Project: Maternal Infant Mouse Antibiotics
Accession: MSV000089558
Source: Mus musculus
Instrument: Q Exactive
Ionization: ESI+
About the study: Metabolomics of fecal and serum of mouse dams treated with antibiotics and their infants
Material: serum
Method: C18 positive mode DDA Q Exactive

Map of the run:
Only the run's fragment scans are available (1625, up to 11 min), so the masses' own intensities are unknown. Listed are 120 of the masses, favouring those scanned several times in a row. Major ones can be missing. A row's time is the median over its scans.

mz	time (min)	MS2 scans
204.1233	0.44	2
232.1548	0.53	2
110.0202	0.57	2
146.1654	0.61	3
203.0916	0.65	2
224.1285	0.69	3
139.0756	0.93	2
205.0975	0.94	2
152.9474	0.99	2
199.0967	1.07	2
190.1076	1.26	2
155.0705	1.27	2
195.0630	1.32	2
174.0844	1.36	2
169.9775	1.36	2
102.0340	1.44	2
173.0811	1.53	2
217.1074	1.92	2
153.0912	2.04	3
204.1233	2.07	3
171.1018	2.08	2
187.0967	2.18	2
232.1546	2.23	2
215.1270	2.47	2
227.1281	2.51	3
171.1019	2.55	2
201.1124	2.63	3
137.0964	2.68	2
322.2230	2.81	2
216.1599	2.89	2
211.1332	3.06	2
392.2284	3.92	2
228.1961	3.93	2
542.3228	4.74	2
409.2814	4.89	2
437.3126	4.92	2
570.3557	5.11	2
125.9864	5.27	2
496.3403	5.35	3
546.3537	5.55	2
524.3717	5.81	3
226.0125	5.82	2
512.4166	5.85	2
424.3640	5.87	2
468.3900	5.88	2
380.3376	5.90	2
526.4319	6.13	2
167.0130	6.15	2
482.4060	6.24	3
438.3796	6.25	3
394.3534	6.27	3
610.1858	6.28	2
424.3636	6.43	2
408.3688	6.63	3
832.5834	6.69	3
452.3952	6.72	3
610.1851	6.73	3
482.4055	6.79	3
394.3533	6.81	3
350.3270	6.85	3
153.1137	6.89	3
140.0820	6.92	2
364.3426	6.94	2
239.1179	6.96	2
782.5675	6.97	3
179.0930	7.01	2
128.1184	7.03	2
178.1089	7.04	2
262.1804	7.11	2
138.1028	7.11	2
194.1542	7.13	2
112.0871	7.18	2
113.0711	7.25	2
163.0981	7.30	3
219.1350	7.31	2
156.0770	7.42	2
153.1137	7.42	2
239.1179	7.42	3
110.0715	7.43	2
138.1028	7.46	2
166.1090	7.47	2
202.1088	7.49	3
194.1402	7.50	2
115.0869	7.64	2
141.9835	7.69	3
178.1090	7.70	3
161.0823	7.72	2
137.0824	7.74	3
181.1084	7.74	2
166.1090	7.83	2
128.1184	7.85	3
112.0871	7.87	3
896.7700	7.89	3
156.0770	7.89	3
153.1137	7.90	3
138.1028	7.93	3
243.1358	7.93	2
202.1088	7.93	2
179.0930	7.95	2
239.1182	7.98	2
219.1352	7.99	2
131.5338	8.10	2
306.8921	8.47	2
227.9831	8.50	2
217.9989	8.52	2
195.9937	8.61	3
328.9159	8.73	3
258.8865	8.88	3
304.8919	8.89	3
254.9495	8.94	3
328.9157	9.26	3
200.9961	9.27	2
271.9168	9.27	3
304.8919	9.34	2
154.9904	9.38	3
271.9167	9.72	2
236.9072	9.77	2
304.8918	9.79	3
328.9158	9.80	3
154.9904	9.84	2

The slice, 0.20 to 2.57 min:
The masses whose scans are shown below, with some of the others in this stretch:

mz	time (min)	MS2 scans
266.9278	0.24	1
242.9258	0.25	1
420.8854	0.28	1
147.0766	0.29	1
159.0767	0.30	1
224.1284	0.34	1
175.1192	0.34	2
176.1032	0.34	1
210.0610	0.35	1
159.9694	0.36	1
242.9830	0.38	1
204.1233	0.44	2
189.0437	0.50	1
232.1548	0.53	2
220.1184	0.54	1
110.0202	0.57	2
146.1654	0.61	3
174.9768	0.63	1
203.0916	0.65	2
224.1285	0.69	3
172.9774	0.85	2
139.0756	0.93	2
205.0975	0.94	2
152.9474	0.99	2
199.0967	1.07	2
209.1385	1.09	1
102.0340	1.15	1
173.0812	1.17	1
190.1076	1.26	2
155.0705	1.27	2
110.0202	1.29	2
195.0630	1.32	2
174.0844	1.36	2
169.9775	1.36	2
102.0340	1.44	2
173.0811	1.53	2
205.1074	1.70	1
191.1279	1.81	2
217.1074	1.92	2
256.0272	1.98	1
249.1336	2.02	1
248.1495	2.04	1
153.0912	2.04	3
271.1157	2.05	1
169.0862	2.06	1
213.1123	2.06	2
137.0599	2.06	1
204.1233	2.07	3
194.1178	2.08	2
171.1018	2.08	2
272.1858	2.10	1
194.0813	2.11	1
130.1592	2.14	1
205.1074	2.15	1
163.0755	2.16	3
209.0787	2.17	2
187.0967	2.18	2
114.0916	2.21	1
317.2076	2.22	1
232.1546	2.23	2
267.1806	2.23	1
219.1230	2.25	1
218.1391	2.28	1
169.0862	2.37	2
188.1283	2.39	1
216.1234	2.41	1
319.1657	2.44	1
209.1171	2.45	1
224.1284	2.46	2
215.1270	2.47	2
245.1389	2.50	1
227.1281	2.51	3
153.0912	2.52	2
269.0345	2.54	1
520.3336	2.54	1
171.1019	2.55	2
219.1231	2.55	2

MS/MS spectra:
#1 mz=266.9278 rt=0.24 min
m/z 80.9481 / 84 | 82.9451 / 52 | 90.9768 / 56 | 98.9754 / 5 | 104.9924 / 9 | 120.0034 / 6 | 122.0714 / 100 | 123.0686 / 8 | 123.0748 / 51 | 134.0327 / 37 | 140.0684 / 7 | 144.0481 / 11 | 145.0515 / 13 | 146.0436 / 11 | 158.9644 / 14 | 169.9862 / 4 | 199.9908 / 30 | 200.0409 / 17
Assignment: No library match. Formula: undetermined.

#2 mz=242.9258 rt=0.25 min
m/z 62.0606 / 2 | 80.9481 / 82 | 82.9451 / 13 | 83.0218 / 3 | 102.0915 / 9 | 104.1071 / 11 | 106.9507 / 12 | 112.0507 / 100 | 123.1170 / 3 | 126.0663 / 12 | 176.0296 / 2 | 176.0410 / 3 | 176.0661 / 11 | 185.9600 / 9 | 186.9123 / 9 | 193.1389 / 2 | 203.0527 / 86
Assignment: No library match. Formula: undetermined.

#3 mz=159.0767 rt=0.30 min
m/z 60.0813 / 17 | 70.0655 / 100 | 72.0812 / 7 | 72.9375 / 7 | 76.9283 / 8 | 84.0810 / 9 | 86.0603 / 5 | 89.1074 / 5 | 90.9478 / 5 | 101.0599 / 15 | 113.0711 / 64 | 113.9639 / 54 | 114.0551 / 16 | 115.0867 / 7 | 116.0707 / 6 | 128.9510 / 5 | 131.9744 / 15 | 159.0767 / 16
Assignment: Ion C6H11N2O3+, likely [M+H]+ of C6H10N2O3; structure open.
Annotated peaks:
- 159.0767 precursor
- 116.0707 C5H10NO2+
- 115.0867 C5H11N2O+
- 114.0551 C5H8NO2+
- 113.0711 C5H9N2O+
- 101.0599 C5H9O2+
- 86.0603 C4H8NO+
- 84.0810 C5H10N+
- 72.0812 C4H10N+
- 70.0655 C4H8N+
- 60.0813 C3H10N+

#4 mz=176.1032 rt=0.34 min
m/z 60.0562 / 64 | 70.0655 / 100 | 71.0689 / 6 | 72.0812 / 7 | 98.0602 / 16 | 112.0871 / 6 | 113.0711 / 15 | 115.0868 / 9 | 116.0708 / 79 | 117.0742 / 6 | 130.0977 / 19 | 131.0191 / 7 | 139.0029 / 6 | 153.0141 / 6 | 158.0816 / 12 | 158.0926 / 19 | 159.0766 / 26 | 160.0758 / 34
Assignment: [M+H]+ of C6H13N3O3; best candidate, uncertain: Citrulline, NC(=O)NCCCC(N)C(=O)O.
Annotated peaks:
- 159.0766 C6H11N2O3+
- 158.0926 C6H12N3O2+
- 130.0977 C5H12N3O+
- 116.0708 C5H10NO2+
- 115.0868 C5H11N2O+
- 113.0711 C5H9N2O+
- 112.0871 C5H10N3+
- 98.0602 C5H8NO+
- 72.0812 C4H10N+
- 70.0655 C4H8N+
Ranked candidates for C6H13N3O3 [M+H]+:
- 0.57 Citrulline, NC(=O)NCCCC(N)C(=O)O
- 0.43 none of these

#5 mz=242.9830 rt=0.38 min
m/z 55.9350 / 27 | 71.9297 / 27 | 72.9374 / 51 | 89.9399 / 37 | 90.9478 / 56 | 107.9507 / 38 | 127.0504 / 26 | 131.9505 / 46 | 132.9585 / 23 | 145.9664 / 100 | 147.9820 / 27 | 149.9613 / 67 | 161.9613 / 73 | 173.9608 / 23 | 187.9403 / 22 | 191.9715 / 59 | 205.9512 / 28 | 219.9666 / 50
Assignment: Likely inorganic or metal-containing ion.

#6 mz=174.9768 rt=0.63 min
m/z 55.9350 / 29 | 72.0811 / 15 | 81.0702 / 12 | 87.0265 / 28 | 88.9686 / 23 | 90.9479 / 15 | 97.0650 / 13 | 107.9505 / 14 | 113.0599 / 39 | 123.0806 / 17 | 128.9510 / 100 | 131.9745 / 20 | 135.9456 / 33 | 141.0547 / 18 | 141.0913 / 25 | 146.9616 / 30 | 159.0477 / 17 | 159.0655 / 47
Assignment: Likely inorganic or metal-containing ion. A better scan would help confirm this.

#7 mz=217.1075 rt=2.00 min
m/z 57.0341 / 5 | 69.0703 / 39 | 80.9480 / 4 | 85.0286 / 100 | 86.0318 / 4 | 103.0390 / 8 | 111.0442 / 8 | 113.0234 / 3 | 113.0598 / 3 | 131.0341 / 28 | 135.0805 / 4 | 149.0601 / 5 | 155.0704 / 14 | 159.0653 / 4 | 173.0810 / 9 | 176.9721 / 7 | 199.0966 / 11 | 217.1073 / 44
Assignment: Ion formula C10H17O5+; adduct and structure open.
Annotated peaks:
- 217.1073 precursor
- 199.0966 C10H15O4+
- 173.0810 C8H13O4+
- 155.0704 C8H11O3+
- 149.0601 C9H9O2+
- 135.0805 C9H11O+
- 131.0341 C5H7O4+
- 111.0442 C6H7O2+
- 103.0390 C4H7O3+
- 85.0286 C4H5O2+
- 69.0703 C5H9+
- 57.0341 C3H5O+

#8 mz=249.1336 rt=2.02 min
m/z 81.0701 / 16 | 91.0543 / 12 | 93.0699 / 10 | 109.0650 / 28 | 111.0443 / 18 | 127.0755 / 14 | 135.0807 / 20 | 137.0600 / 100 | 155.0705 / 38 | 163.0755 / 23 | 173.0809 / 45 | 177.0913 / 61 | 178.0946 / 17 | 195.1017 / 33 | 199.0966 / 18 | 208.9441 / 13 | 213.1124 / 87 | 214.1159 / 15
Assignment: Ion C11H21O6+, likely [M+H]+ of C11H20O6; structure open.
Annotated peaks:
- 213.1124 C11H17O4+
- 199.0966 C10H15O4+
- 195.1017 C11H15O3+
- 177.0913 C11H13O2+
- 173.0809 C8H13O4+
- 163.0755 C10H11O2+
- 155.0705 C8H11O3+
- 137.0600 C8H9O2+
- 135.0807 C9H11O+
- 127.0755 C7H11O2+
- 111.0443 C6H7O2+
- 109.0650 C7H9O+
- 93.0699 C7H9+
- 91.0543 C7H7+
- 81.0701 C6H9+

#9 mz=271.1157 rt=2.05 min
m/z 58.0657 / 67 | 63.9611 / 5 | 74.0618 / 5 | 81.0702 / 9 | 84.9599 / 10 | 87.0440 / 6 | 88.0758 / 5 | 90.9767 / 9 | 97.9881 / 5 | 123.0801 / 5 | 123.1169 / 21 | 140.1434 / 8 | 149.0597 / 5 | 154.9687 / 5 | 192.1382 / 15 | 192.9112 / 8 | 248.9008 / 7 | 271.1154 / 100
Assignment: Comes out with scan 8, and the two masses fit one molecule, C11H20O6, as [M+H]+ there and [M+Na]+ here. That would make the ion C11H20NaO6+.

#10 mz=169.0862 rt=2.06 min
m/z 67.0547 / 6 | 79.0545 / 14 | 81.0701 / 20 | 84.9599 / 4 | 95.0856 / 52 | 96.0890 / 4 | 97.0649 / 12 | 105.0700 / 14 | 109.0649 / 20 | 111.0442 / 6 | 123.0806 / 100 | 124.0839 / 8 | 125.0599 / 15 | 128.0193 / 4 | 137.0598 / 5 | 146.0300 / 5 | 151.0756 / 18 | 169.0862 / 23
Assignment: Ion formula C9H13O3+; adduct and structure open.
Annotated peaks:
- 169.0862 precursor
- 151.0756 C9H11O2+
- 137.0598 C8H9O2+
- 125.0599 C7H9O2+
- 123.0806 C8H11O+
- 111.0442 C6H7O2+
- 109.0649 C7H9O+
- 105.0700 C8H9+
- 97.0649 C6H9O+
- 95.0856 C7H11+
- 81.0701 C6H9+
- 79.0545 C6H7+
- 67.0547 C5H7+

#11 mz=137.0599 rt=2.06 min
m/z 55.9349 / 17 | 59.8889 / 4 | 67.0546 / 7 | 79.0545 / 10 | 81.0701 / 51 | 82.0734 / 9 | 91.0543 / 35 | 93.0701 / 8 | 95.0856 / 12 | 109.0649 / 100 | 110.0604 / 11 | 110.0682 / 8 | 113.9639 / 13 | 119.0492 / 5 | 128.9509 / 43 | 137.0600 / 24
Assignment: Ion formula C8H9O2+; adduct and structure open.
Annotated peaks:
- 137.0600 precursor
- 119.0492 C8H7O+
- 109.0649 C7H9O+
- 93.0701 C7H9+
- 91.0543 C7H7+
- 81.0701 C6H9+
- 79.0545 C6H7+
- 67.0546 C5H7+

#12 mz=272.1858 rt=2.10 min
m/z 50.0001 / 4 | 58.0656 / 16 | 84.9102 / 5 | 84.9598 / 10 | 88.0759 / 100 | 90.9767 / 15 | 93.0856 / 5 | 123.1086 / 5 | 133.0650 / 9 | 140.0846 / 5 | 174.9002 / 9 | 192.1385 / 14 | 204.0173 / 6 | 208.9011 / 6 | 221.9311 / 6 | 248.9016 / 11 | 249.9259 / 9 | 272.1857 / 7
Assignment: Ion C14H26NO4+, likely [M+H]+ of C14H25NO4; structure open. A better scan would help confirm this.
Annotated peaks:
- 272.1857 precursor
- 192.1385 C12H18NO+
- 133.0650 C9H9O+
- 88.0759 C4H10NO+
- 58.0656 C3H8N+
Ranked candidates for C14H25NO4 [M+H]+:
- 0.31 CC1(C)CC(OC(=O)CCCC(=O)O)CC(C)(C)N1
- 0.23 COC(=O)CCC(=O)OC1CC(C)(C)NC(C)(C)C1
- 0.04 CC(CC(=O)OC1CC(C)(C)NC(C)(C)C1)C(=O)O
- 0.42 none of these

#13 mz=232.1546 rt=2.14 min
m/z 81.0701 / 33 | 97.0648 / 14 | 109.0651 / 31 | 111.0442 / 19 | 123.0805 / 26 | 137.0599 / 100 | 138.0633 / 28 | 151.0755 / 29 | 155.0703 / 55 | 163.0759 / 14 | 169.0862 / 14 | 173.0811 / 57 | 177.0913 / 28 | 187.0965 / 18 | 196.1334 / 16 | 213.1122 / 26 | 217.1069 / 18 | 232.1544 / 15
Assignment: Ion formula C11H22NO4+; adduct and structure open.
Annotated peaks:
- 232.1544 precursor
- 196.1334 C11H18NO2+
- 187.0965 C9H15O4+
- 173.0811 C8H13O4+
- 169.0862 C9H13O3+
- 155.0703 C8H11O3+
- 151.0755 C9H11O2+
- 137.0599 C8H9O2+
- 123.0805 C8H11O+
- 111.0442 C6H7O2+
- 109.0651 C7H9O+
- 97.0648 C6H9O+
- 81.0701 C6H9+

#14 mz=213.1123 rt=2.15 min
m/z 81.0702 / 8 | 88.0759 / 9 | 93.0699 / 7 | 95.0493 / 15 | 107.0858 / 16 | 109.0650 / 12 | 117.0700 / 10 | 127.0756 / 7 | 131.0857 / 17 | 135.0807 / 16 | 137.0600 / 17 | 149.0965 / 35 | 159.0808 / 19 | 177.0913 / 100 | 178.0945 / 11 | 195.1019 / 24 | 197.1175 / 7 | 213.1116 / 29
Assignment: Comes out with scan 8, and together they fit one molecule, C11H20O6, as [M+H]+ there and [M+H-2H2O]+ here. So this ion is probably C11H17O4+.
Annotated peaks:
- 213.1116 precursor
- 195.1019 C11H15O3+
- 177.0913 C11H13O2+
- 159.0808 C11H11O+
- 149.0965 C10H13O+
- 137.0600 C8H9O2+
- 135.0807 C9H11O+
- 131.0857 C10H11+
- 127.0756 C7H11O2+
- 117.0700 C9H9+
- 109.0650 C7H9O+
- 107.0858 C8H11+
- 95.0493 C6H7O+
- 93.0699 C7H9+
- 81.0702 C6H9+

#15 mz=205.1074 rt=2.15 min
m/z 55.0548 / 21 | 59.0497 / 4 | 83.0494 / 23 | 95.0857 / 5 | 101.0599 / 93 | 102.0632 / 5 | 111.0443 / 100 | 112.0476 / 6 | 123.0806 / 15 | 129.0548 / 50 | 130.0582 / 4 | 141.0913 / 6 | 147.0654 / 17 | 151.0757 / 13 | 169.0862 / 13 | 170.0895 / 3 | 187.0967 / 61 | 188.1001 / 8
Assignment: Level 3: related to the [M+H]+ ion of adipic acid, O=C(O)CCCCC(=O)O, with +C3H6O (+58.0419 Da). 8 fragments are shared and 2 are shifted. That gives C9H16O5 ([M+H]+). Treat the relationship as a lead only.
Annotated peaks:
- 187.0967 C9H15O4+
- 169.0862 C9H13O3+
- 147.0654 C6H11O4+
- 141.0913 C8H13O2+
- 129.0548 C6H9O3+
- 111.0443 C6H7O2+
- 101.0599 C5H9O2+
- 83.0494 C5H7O+
- 59.0497 C3H7O+
- 55.0548 C4H7+

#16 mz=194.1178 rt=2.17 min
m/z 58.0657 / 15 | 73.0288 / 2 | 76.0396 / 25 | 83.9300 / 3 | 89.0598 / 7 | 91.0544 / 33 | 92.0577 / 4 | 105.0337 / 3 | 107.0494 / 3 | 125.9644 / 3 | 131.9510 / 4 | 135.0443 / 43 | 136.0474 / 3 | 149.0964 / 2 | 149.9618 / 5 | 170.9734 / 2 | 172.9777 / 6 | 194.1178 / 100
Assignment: Ion formula C11H16NO2+; adduct and structure open.
Annotated peaks:
- 194.1178 precursor
- 149.0964 C10H13O+
- 135.0443 C8H7O2+
- 107.0494 C7H7O+
- 105.0337 C7H5O+
- 91.0544 C7H7+
- 76.0396 C2H6NO2+
- 73.0288 C3H5O2+
- 58.0657 C3H8N+

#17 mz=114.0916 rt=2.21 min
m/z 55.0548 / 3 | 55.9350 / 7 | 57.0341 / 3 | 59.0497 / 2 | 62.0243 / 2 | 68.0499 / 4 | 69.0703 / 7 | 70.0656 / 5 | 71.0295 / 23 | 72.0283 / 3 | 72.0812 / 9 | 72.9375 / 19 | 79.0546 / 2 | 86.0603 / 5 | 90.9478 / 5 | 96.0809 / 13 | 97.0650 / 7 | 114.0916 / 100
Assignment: Ion formula C6H12NO+; adduct and structure open. A better scan would help confirm this.

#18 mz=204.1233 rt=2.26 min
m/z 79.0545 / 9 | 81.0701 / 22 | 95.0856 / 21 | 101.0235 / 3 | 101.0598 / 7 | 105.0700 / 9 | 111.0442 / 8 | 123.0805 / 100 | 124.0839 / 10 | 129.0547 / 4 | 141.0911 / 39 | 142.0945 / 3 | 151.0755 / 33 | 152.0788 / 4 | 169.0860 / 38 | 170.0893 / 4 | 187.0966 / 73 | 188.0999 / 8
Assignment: Ion formula C9H18NO4+; adduct and structure open.
Annotated peaks:
- 187.0966 C9H15O4+
- 169.0860 C9H13O3+
- 151.0755 C9H11O2+
- 141.0911 C8H13O2+
- 129.0547 C6H9O3+
- 123.0805 C8H11O+
- 111.0442 C6H7O2+
- 105.0700 C8H9+
- 101.0598 C5H9O2+
- 95.0856 C7H11+
- 81.0701 C6H9+
- 79.0545 C6H7+

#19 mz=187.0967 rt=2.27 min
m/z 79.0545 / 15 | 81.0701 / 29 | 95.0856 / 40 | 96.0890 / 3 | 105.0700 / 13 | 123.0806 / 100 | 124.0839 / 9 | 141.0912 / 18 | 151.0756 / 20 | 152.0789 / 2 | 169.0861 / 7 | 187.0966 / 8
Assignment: Comes out with scan 15, and the two masses fit one molecule, C9H16O5, as [M+H]+ there and [M+H-H2O]+ here. So this ion is probably C9H15O4+.
Annotated peaks:
- 187.0966 precursor
- 169.0861 C9H13O3+
- 151.0756 C9H11O2+
- 141.0912 C8H13O2+
- 123.0806 C8H11O+
- 105.0700 C8H9+
- 95.0856 C7H11+
- 81.0701 C6H9+
- 79.0545 C6H7+

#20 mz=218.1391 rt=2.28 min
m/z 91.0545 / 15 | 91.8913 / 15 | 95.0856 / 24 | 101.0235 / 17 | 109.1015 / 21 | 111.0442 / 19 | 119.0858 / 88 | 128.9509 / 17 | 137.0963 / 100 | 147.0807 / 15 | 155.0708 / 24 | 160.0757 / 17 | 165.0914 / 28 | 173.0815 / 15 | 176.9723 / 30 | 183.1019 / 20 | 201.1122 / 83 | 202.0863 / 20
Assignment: Ion formula C10H20NO4+; adduct and structure open.
Annotated peaks:
- 201.1122 C10H17O4+
- 183.1019 C10H15O3+
- 173.0815 C8H13O4+
- 165.0914 C10H13O2+
- 155.0708 C8H11O3+
- 147.0807 C10H11O+
- 137.0963 C9H13O+
- 119.0858 C9H11+
- 111.0442 C6H7O2+
- 109.1015 C8H13+
- 101.0235 C4H5O3+
- 95.0856 C7H11+
- 91.0545 C7H7+

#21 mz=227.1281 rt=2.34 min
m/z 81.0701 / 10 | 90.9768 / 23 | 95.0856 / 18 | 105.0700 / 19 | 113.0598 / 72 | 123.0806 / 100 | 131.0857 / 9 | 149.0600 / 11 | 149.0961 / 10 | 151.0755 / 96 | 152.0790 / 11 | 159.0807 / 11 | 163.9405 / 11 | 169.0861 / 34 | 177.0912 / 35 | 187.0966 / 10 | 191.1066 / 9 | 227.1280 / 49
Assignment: Ion formula C12H19O4+; adduct and structure open.
Annotated peaks:
- 227.1280 precursor
- 191.1066 C12H15O2+
- 187.0966 C9H15O4+
- 177.0912 C11H13O2+
- 169.0861 C9H13O3+
- 159.0807 C11H11O+
- 151.0755 C9H11O2+
- 149.0961 C10H13O+
- 149.0600 C9H9O2+
- 131.0857 C10H11+
- 123.0806 C8H11O+
- 113.0598 C6H9O2+
- 105.0700 C8H9+
- 95.0856 C7H11+
- 81.0701 C6H9+

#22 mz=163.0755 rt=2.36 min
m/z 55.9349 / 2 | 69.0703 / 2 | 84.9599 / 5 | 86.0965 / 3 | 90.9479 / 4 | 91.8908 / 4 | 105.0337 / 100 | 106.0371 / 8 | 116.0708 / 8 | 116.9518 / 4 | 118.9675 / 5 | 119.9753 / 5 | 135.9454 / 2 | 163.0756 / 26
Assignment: Ion formula C10H11O2+; adduct and structure open.
Annotated peaks:
- 163.0756 precursor
- 105.0337 C7H5O+
Ranked candidates for C10H10O2 [M+H]+:
- 0.11 Benzoylacetone, CC(=O)CC(=O)c1ccccc1
- 0.11 Allyl benzoate, C=CCOC(=O)c1ccccc1
- 0.78 none of these

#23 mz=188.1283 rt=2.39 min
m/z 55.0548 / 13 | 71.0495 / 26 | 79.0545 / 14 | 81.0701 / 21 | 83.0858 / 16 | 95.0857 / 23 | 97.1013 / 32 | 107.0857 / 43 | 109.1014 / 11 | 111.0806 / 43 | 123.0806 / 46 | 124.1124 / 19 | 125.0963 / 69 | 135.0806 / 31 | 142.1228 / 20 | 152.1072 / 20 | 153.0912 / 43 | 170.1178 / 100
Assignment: Ion formula C9H18NO3+; adduct and structure open.
Annotated peaks:
- 170.1178 C9H16NO2+
- 153.0912 C9H13O2+
- 152.1072 C9H14NO+
- 135.0806 C9H11O+
- 125.0963 C8H13O+
- 123.0806 C8H11O+
- 111.0806 C7H11O+
- 109.1014 C8H13+
- 107.0857 C8H11+
- 97.1013 C7H13+
- 95.0857 C7H11+
- 83.0858 C6H11+
- 81.0701 C6H9+
- 79.0545 C6H7+
- 71.0495 C4H7O+
- 55.0548 C4H7+

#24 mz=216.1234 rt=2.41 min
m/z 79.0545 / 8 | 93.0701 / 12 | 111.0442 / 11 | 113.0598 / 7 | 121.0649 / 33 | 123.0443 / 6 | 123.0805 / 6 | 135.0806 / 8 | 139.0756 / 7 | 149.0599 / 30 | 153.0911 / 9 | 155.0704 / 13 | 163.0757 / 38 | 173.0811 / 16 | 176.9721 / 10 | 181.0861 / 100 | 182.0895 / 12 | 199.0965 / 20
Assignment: Ion C10H18NO4+, likely [M+NH4]+ of C10H14O4; structure open.
Annotated peaks:
- 199.0965 C10H15O4+
- 181.0861 C10H13O3+
- 173.0811 C8H13O4+
- 163.0757 C10H11O2+
- 155.0704 C8H11O3+
- 153.0911 C9H13O2+
- 149.0599 C9H9O2+
- 139.0756 C8H11O2+
- 135.0806 C9H11O+
- 123.0805 C8H11O+
- 123.0443 C7H7O2+
- 121.0649 C8H9O+
- 113.0598 C6H9O2+
- 111.0442 C6H7O2+
- 93.0701 C7H9+
- 79.0545 C6H7+
Ranked candidates for C10H14O4 [M+NH4]+:
- 0.14 3-acetyl-3-(3-oxobutyl)oxolan-2-one, CC(=O)CCC1(C(C)=O)CCOC1=O
- 0.04 1-(2-methyl-5-oxooxolan-2-yl)pentane-1,4-dione, CC(=O)CCC(=O)C1(C)CCC(=O)O1
- 0.03 CC(=O)CC(O)CC1CC=CC(=O)O1 (in silico)
- 0.79 none of these

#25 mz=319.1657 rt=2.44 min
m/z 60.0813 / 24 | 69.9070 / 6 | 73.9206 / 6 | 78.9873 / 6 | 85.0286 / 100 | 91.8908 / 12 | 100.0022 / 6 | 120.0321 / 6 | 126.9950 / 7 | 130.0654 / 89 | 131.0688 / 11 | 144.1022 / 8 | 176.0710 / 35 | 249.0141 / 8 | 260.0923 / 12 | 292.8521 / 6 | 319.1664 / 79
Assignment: [M+H]+ of C17H22N2O4; best candidate, uncertain: C[N+](C)(C)CC(CC(=O)[O-])OC(=O)Cc1c[nH]c2ccccc12. Likely class: Indoles and derivatives.
Annotated peaks:
- 319.1664 precursor
- 260.0923 C14H14NO4+
- 176.0710 C10H10NO2+
- 144.1022 C7H14NO2+
- 130.0654 C9H8N+
- 100.0022 C3H2NO3+
- 85.0286 C4H5O2+
- 60.0813 C3H10N+
Ranked candidates for C17H22N2O4 [M+H]+:
- 0.61 C[N+](C)(C)CC(CC(=O)[O-])OC(=O)Cc1c[nH]c2ccccc12
- 0.39 none of these

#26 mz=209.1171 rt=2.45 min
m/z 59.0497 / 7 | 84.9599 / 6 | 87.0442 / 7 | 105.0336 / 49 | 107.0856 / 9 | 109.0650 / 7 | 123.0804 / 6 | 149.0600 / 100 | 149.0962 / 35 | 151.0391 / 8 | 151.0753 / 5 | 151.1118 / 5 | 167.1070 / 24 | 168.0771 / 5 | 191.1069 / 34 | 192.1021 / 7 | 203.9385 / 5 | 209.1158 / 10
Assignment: Ion formula C12H17O3+; adduct and structure open.
Annotated peaks:
- 209.1158 precursor
- 191.1069 C12H15O2+
- 167.1070 C10H15O2+
- 151.1118 C10H15O+
- 151.0753 C9H11O2+
- 151.0391 C8H7O3+
- 149.0962 C10H13O+
- 149.0600 C9H9O2+
- 123.0804 C8H11O+
- 109.0650 C7H9O+
- 107.0856 C8H11+
- 105.0336 C7H5O+
- 87.0442 C4H7O2+
- 59.0497 C3H7O+

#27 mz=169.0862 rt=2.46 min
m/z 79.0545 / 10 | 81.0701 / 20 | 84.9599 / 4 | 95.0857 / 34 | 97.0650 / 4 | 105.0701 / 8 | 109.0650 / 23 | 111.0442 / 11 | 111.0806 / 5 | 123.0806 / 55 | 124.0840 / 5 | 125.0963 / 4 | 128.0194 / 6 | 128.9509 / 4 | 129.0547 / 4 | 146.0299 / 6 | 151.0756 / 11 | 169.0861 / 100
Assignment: Ion formula C9H13O3+; adduct and structure open.
Annotated peaks:
- 169.0861 precursor
- 151.0756 C9H11O2+
- 129.0547 C6H9O3+
- 125.0963 C8H13O+
- 123.0806 C8H11O+
- 111.0806 C7H11O+
- 111.0442 C6H7O2+
- 109.0650 C7H9O+
- 105.0701 C8H9+
- 97.0650 C6H9O+
- 95.0857 C7H11+
- 81.0701 C6H9+
- 79.0545 C6H7+

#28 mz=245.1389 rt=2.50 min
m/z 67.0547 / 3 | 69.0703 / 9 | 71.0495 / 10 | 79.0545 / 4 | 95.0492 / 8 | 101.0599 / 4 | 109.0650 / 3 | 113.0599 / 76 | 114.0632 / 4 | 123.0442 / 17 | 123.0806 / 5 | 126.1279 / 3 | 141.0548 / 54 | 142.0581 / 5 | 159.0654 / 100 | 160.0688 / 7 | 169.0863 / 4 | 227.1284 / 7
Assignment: Ion formula C12H21O5+; adduct and structure open.
Annotated peaks:
- 227.1284 C12H19O4+
- 169.0863 C9H13O3+
- 159.0654 C7H11O4+
- 141.0548 C7H9O3+
- 123.0806 C8H11O+
- 123.0442 C7H7O2+
- 113.0599 C6H9O2+
- 95.0492 C6H7O+
- 71.0495 C4H7O+
- 69.0703 C5H9+

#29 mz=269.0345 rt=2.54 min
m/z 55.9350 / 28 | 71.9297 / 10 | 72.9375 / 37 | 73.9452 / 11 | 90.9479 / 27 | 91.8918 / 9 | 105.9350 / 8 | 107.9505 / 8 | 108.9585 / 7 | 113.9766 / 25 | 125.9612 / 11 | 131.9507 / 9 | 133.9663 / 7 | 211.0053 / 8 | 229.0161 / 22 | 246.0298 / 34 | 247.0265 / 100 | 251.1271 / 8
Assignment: Likely inorganic or metal-containing ion.

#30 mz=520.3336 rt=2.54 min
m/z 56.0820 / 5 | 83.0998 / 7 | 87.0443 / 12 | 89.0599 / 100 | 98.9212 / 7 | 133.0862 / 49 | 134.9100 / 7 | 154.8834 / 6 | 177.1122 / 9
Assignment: undecaethylene glycol, OCCOCCOCCOCCOCCOCCOCCOCCOCCOCCOCCO; C22H46O12, [M+NH4]+. No standard was run. Likely class: Organooxygen compounds.
Annotated peaks:
- 177.1122 C8H17O4+ (*CCOCCOCCOCCO)
- 133.0862 C6H13O3+ (*CCOCCOCCO)
- 89.0599 C4H9O2+ (*CCOCCO)
- 87.0443 C4H7O2+
Ranked candidates for C22H46O12 [M+NH4]+:
- 0.94 undecaethylene glycol, OCCOCCOCCOCCOCCOCCOCCOCCOCCOCCOCCO
- 0.06 none of these

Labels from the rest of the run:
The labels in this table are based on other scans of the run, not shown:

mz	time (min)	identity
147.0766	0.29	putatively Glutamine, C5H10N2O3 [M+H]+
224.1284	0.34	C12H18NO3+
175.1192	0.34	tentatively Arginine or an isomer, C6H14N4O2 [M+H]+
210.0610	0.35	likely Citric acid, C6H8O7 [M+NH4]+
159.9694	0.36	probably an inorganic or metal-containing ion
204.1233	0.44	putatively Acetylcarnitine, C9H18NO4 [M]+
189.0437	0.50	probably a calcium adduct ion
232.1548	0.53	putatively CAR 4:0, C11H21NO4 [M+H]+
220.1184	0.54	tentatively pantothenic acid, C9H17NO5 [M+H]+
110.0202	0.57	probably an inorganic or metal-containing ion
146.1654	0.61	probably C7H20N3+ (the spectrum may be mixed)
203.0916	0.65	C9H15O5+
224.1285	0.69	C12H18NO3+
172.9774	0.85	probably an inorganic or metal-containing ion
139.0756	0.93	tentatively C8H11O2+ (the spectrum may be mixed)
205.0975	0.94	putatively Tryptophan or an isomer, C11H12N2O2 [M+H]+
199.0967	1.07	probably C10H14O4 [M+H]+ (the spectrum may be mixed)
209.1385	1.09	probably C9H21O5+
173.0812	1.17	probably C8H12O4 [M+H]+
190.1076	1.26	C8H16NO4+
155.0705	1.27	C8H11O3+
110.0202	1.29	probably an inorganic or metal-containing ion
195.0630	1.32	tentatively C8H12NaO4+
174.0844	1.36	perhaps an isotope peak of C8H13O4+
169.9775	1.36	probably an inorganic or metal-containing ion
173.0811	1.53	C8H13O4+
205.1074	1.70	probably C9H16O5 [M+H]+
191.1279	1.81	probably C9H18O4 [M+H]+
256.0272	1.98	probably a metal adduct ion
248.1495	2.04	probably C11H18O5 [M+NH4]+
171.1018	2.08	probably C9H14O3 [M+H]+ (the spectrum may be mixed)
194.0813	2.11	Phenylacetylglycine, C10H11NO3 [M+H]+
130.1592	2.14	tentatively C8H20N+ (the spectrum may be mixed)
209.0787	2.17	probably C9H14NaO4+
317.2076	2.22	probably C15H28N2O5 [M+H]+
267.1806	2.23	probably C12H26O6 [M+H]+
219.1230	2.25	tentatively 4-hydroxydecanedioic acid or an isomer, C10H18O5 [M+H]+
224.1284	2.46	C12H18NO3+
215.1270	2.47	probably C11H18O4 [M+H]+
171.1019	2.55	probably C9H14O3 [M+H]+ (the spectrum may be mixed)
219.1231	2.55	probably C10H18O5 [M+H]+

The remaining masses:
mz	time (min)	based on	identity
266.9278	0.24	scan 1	unknown
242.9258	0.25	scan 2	unknown
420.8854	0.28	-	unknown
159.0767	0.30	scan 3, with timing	probably [M+H-NH3]+ of the molecule that gives 176.1032 (tentatively Citrulline)
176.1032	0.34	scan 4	tentatively Citrulline, C6H13N3O3 [M+H]+
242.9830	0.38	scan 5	probably an inorganic or metal-containing ion
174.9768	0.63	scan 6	probably an inorganic or metal-containing ion
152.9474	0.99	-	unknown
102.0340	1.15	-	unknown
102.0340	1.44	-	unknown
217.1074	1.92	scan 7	C10H17O5+
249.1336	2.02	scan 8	probably C11H20O6 [M+H]+
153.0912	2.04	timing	probably [M+H-H2O]+ of the molecule that gives 171.1018 (C9H14O3)
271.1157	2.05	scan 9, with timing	probably [M+Na]+ of the molecule that gives 249.1336 (C11H20O6)
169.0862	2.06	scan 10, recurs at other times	C9H13O3+ (perhaps background, or a peak's tail)
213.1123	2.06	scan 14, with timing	probably [M+H-2H2O]+ of the molecule that gives 249.1336 (C11H20O6)
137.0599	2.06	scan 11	C8H9O2+
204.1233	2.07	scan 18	C9H18NO4+
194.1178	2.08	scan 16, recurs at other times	C11H16NO2+ (perhaps background, or a peak's tail)
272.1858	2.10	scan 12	probably C14H25NO4 [M+H]+
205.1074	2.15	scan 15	probably C9H16O5 [M+H]+
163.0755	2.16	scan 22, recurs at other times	C10H11O2+ (perhaps background, or a peak's tail)
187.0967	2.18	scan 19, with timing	probably [M+H-H2O]+ of the molecule that gives 205.1074 (C9H16O5)
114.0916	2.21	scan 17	probably C6H12NO+
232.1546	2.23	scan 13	C11H22NO4+
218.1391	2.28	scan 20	C10H20NO4+
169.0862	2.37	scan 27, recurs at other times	C9H13O3+ (perhaps background, or a peak's tail)
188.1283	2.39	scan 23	C9H18NO3+
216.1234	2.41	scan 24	probably C10H14O4 [M+NH4]+
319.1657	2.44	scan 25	tentatively C[N+](C)(C)CC(CC(=O)[O-])OC(=O)Cc1c[nH]c2ccccc12, C17H22N2O4 [M+H]+
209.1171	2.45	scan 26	C12H17O3+
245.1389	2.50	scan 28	C12H21O5+
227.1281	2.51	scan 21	C12H19O4+
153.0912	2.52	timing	probably [M+H-H2O]+ of the molecule that gives 171.1019 (C9H14O3)
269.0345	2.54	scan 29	probably an inorganic or metal-containing ion
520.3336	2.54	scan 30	undecaethylene glycol, C22H46O12 [M+NH4]+, usually a lab contaminant

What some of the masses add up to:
- At 0.34 min, 2 masses probably come from one molecule, tentatively Citrulline (C6H13N3O3): 176.1032 [M+H]+ and 159.0767 [M+H-NH3]+.
- At 2.02 min, 3 masses probably come from one molecule, C11H20O6: 249.1336 [M+H]+, 271.1157 [M+Na]+ and 213.1123 [M+H-2H2O]+.
- At 2.08 min, 2 masses probably come from one molecule, C9H14O3: 171.1018 [M+H]+ and 153.0912 [M+H-H2O]+.
- At 2.15 min, 2 masses probably come from one molecule, C9H16O5: 205.1074 [M+H]+ and 187.0967 [M+H-H2O]+.
- At 2.55 min, 2 masses probably come from one molecule, C9H14O3: 171.1019 [M+H]+ and 153.0912 [M+H-H2O]+.